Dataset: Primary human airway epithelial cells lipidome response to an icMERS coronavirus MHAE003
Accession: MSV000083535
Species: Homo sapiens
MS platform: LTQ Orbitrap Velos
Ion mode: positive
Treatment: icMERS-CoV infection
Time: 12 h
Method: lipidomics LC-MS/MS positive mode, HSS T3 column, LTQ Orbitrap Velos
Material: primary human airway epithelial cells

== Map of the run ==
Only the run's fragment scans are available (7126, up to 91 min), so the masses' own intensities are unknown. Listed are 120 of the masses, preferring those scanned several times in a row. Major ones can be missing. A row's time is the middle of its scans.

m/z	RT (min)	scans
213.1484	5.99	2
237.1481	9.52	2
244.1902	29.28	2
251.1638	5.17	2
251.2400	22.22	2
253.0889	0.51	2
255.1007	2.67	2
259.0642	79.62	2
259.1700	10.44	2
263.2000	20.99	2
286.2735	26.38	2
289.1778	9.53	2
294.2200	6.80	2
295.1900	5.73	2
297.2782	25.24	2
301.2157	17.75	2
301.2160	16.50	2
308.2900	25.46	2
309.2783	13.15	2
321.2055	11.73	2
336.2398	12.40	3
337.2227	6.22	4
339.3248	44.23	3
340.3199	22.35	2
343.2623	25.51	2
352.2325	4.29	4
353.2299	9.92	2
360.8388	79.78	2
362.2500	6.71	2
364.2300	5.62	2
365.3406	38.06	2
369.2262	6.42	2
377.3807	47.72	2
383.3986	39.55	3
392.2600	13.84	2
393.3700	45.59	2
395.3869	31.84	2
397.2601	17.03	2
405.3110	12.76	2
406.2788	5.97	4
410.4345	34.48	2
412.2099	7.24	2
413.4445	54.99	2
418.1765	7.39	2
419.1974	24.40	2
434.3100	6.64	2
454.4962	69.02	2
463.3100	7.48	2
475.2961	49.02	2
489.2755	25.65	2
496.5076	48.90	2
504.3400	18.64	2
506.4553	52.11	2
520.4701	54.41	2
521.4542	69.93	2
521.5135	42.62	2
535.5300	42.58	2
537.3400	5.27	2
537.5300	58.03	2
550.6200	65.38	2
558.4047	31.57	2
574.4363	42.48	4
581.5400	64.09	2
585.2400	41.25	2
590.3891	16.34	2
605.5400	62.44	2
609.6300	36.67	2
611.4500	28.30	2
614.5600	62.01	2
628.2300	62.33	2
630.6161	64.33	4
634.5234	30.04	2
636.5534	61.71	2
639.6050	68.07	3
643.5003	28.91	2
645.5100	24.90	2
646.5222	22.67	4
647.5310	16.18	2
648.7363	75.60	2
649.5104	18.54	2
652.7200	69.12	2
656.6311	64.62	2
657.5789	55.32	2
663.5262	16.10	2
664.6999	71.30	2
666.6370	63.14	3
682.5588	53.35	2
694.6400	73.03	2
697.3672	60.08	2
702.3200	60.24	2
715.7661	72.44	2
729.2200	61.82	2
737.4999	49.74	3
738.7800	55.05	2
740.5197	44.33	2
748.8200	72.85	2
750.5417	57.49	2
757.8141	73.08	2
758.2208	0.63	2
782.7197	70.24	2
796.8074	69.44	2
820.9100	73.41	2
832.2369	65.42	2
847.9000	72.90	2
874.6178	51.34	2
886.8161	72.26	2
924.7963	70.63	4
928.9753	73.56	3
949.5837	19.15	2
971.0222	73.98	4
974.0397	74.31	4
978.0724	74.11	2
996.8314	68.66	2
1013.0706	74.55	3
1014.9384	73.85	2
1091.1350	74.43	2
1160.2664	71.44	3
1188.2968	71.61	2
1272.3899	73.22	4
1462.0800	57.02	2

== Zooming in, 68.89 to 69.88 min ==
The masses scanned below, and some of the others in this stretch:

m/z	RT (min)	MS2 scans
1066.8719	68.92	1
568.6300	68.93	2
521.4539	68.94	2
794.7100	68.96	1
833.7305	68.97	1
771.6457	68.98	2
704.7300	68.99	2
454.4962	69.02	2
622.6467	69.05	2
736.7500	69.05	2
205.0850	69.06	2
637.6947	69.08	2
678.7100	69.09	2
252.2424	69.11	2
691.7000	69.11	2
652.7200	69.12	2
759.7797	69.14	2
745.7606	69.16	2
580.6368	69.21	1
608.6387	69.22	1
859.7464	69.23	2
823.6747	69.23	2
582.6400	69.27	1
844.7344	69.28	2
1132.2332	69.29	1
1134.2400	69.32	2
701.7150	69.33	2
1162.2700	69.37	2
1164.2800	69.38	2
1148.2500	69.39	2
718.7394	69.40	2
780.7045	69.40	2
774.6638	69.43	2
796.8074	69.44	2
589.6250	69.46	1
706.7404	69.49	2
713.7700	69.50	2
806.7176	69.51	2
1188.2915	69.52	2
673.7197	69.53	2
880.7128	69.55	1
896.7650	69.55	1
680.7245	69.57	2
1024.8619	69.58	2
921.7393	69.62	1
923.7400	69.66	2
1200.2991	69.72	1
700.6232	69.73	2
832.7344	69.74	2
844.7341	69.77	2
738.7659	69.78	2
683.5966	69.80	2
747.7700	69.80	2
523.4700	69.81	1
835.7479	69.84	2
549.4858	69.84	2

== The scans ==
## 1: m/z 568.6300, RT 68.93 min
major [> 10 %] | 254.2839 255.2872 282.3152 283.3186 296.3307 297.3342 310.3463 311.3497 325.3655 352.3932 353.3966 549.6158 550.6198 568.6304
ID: Reads as inorganic or metal-containing ion. A better scan would help confirm this. (p = 0.74)

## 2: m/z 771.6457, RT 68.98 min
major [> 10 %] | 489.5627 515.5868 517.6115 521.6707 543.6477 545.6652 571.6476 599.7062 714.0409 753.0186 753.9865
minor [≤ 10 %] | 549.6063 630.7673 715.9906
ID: The ion is C47H88NaO6+. A better scan would help confirm this.

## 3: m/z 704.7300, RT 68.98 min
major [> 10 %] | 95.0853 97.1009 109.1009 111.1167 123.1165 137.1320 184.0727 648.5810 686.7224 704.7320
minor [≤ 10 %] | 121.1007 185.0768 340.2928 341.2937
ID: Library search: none. Formula: undetermined. Neutral losses: H2O to 686.7224. Small ions: 137.1320 C10H17+, 123.1165 C9H15+, 121.1007 C9H13+, 111.1167 C8H15+, 109.1009 C8H13+, 97.1009 C7H13+, 95.0853 C7H11+.

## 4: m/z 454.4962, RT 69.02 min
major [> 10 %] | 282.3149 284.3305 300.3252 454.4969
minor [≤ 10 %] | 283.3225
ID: Ion C30H64NO+, likely [M]+ of C30H64NO; structure open. (p = 0.78).
Peaks: m/z 454.4969 C30H64NO+ (precursor); m/z 300.3252 C19H42NO+; m/z 284.3305 C19H42N+; m/z 282.3149 C19H40N+

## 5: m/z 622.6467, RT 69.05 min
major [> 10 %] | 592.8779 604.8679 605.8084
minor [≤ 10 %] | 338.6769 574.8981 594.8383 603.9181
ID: Ion formula probably C41H84NO2+. A better scan would help confirm this.

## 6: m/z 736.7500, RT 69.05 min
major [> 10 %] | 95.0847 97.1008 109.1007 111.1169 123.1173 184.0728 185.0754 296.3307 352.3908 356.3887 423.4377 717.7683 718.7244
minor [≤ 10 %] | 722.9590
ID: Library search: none. Formula: undetermined. Small ions: 123.1173 C9H15+, 111.1169 C8H15+, 109.1007 C8H13+, 97.1008 C7H13+, 95.0847 C7H11+.

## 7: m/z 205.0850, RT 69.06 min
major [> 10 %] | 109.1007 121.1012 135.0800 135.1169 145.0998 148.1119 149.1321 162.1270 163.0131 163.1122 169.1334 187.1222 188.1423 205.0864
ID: Ion formula probably C12H13O3+. Possibly formed in the source.

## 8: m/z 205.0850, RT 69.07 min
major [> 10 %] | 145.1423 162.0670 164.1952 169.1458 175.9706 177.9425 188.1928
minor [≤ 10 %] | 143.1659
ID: Ion formula probably C12H13O3+. Possibly formed in the source. Some main peaks are unassigned, so the spectrum may be mixed.

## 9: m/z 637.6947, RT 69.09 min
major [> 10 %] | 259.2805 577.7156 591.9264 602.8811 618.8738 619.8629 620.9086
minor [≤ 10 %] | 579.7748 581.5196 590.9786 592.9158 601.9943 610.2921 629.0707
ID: Ion formula probably C42H89N2O+. Another ion of the same compound would help confirm this.

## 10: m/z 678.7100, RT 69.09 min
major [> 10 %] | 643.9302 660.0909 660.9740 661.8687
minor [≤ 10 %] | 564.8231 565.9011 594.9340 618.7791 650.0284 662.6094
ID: Ion formula probably C45H92NO2+. A better scan would help confirm this.

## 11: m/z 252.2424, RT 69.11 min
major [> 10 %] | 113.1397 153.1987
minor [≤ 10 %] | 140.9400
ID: The ion is C15H30N3+. A better scan would help confirm this. Some main peaks are unassigned, so the spectrum may be mixed.

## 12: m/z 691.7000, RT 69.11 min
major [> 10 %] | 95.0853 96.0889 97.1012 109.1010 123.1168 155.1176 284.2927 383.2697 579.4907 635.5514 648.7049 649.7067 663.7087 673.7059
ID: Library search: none. Formula: undetermined. Neutral losses: CO to 663.7087. Small ions: 123.1168 C9H15+, 109.1010 C8H13+, 97.1012 C7H13+, 95.0853 C7H11+.

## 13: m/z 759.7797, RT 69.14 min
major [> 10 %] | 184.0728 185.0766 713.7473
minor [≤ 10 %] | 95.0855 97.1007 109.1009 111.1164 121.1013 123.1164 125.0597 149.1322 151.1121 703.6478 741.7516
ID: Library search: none. Formula: undetermined. Small ions: 123.1164 C9H15+, 109.1009 C8H13+, 97.1007 C7H13+, 95.0855 C7H11+.

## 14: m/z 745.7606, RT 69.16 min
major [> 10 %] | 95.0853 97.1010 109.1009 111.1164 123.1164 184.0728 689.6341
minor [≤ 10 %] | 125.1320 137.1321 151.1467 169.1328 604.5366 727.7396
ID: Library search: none. Formula: undetermined. Small ions: 137.1321 C10H17+, 123.1164 C9H15+, 111.1164 C8H15+, 109.1009 C8H13+, 97.1010 C7H13+, 95.0853 C7H11+.

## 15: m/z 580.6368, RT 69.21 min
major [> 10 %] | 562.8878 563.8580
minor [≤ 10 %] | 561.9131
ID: Ion formula probably C39H82NO+.

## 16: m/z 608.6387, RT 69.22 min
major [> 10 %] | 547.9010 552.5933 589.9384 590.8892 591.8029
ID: Reads as inorganic or metal-containing ion. A better scan would help confirm this. (p = 0.63)

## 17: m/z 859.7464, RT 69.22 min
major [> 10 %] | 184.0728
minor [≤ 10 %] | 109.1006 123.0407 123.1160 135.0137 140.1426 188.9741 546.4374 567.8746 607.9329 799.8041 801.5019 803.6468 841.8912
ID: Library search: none. Formula: undetermined. Small ions: 140.1426 C9H18N+, 123.1160 C9H15+, 109.1006 C8H13+.

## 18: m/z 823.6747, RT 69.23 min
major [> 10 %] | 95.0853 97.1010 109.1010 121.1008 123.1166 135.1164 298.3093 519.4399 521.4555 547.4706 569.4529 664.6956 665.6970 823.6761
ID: Ion formula probably C51H92NaO6+. (p = 0.61). Likely class: Glycerolipids.
Peaks: m/z 823.6761 C51H92NaO6+ (precursor); m/z 665.6970 C48H89+; m/z 135.1164 C10H15+; m/z 123.1166 C9H15+; m/z 121.1008 C9H13+; m/z 109.1010 C8H13+; m/z 97.1010 C7H13+; m/z 95.0853 C7H11+

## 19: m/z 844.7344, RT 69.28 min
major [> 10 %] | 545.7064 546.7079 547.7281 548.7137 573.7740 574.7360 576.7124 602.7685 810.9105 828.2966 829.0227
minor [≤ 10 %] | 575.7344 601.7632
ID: Ion formula probably C53H98NO6+. A better scan would help confirm this.

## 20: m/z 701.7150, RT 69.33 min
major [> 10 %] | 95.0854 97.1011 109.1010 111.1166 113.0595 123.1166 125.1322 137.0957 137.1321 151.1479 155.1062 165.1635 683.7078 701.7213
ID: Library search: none. Candidate ion formulas, none certain: C48H93O2+ 0.90. Under C48H93O2+: fragments: 683.7078 C48H91O+, 165.1635 C12H21+, 155.1062 C9H15O2+, 151.1479 C11H19+, 137.1321 C10H17+, 137.0957 C9H13O+, 125.1322 C9H17+, 123.1166 C9H15+, 113.0595 C6H9O2+, 111.1166 C8H15+, 109.1010 C8H13+, 97.1011 C7H13+, 95.0854 C7H11+. Neutral losses: H2O to 683.7078.

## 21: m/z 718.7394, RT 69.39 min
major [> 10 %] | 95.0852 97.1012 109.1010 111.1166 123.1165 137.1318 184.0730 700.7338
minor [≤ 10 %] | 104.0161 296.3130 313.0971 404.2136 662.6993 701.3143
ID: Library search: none. Formula: undetermined. Small ions: 137.1318 C10H17+, 123.1165 C9H15+, 111.1166 C8H15+, 109.1010 C8H13+, 97.1012 C7H13+, 95.0852 C7H11+.

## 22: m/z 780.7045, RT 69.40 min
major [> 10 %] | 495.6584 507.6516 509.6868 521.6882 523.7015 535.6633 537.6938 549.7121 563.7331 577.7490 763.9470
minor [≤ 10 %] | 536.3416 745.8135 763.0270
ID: Ion formula probably C48H94NO6+.

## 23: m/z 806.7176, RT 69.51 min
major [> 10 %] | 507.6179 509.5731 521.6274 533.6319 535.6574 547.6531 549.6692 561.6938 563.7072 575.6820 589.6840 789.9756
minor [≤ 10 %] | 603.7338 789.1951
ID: The ion is C50H96NO6+. A better scan would help confirm this.

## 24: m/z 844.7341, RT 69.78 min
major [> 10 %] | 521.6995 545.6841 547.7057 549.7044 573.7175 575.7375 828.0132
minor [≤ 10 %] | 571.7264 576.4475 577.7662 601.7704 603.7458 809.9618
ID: Ion formula probably C53H98NO6+.

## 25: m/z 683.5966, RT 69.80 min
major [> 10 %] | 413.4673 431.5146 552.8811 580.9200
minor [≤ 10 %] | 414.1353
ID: Ion formula probably C42H83O4S+. A better scan would help confirm this. Some main peaks are unassigned, so the spectrum may be mixed.

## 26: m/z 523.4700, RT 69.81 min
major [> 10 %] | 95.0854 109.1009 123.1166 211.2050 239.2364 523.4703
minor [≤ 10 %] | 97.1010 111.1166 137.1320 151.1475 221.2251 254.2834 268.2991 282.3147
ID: Ion formula probably C33H63O4+.
Peaks: m/z 523.4703 C33H63O4+ (precursor); m/z 239.2364 C16H31O+; m/z 221.2251 C16H29+; m/z 211.2050 C14H27O+; m/z 151.1475 C11H19+; m/z 137.1320 C10H17+; m/z 123.1166 C9H15+; m/z 111.1166 C8H15+; m/z 109.1009 C8H13+; m/z 97.1010 C7H13+; m/z 95.0854 C7H11+

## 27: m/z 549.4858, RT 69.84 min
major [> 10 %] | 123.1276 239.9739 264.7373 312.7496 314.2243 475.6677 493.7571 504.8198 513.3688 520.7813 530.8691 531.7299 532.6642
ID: The ion is C35H65O4+. A better scan would help confirm this.

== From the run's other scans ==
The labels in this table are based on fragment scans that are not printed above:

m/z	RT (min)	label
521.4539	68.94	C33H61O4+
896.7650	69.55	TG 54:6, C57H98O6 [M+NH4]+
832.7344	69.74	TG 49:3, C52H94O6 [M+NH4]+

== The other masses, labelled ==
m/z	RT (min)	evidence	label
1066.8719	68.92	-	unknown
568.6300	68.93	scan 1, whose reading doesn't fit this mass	unknown
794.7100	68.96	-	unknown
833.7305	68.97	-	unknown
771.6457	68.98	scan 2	probably C47H88NaO6+
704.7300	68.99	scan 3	unknown
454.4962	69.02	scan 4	probably C30H64NO [M]+
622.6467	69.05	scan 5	tentatively C41H84NO2+
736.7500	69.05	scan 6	unknown
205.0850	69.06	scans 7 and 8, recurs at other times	tentatively C12H13O3+ (perhaps background, or a peak's tail)
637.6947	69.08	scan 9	tentatively C42H89N2O+
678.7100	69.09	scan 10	tentatively C45H92NO2+
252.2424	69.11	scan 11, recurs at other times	probably C15H30N3+ (the spectrum may be mixed) (perhaps background, or a peak's tail)
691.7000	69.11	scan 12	unknown
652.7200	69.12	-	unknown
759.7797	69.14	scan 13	unknown
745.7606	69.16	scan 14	unknown
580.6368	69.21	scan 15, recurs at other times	tentatively C39H82NO+ (perhaps background, or a peak's tail)
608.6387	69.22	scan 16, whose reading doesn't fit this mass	unknown
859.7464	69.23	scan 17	unknown
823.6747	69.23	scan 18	tentatively C51H92NaO6+
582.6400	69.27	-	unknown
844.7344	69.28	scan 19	tentatively C53H98NO6+
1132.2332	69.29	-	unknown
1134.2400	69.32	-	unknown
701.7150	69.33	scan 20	unknown
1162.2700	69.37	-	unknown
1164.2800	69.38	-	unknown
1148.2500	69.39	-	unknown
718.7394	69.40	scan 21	unknown
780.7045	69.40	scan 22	tentatively C48H94NO6+
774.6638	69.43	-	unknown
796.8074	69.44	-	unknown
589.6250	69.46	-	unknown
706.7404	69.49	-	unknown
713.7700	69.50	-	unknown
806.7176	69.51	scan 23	probably C50H96NO6+
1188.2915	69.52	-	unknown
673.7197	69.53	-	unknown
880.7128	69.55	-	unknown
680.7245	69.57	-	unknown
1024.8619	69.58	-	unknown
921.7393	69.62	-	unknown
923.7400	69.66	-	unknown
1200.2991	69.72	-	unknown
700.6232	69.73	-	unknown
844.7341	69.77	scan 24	tentatively C53H98NO6+
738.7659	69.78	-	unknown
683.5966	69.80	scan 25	tentatively C42H83O4S+ (the spectrum may be mixed)
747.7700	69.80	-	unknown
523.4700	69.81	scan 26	tentatively C33H63O4+
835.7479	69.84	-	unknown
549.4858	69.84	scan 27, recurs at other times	probably C35H65O4+ (perhaps background, or a peak's tail)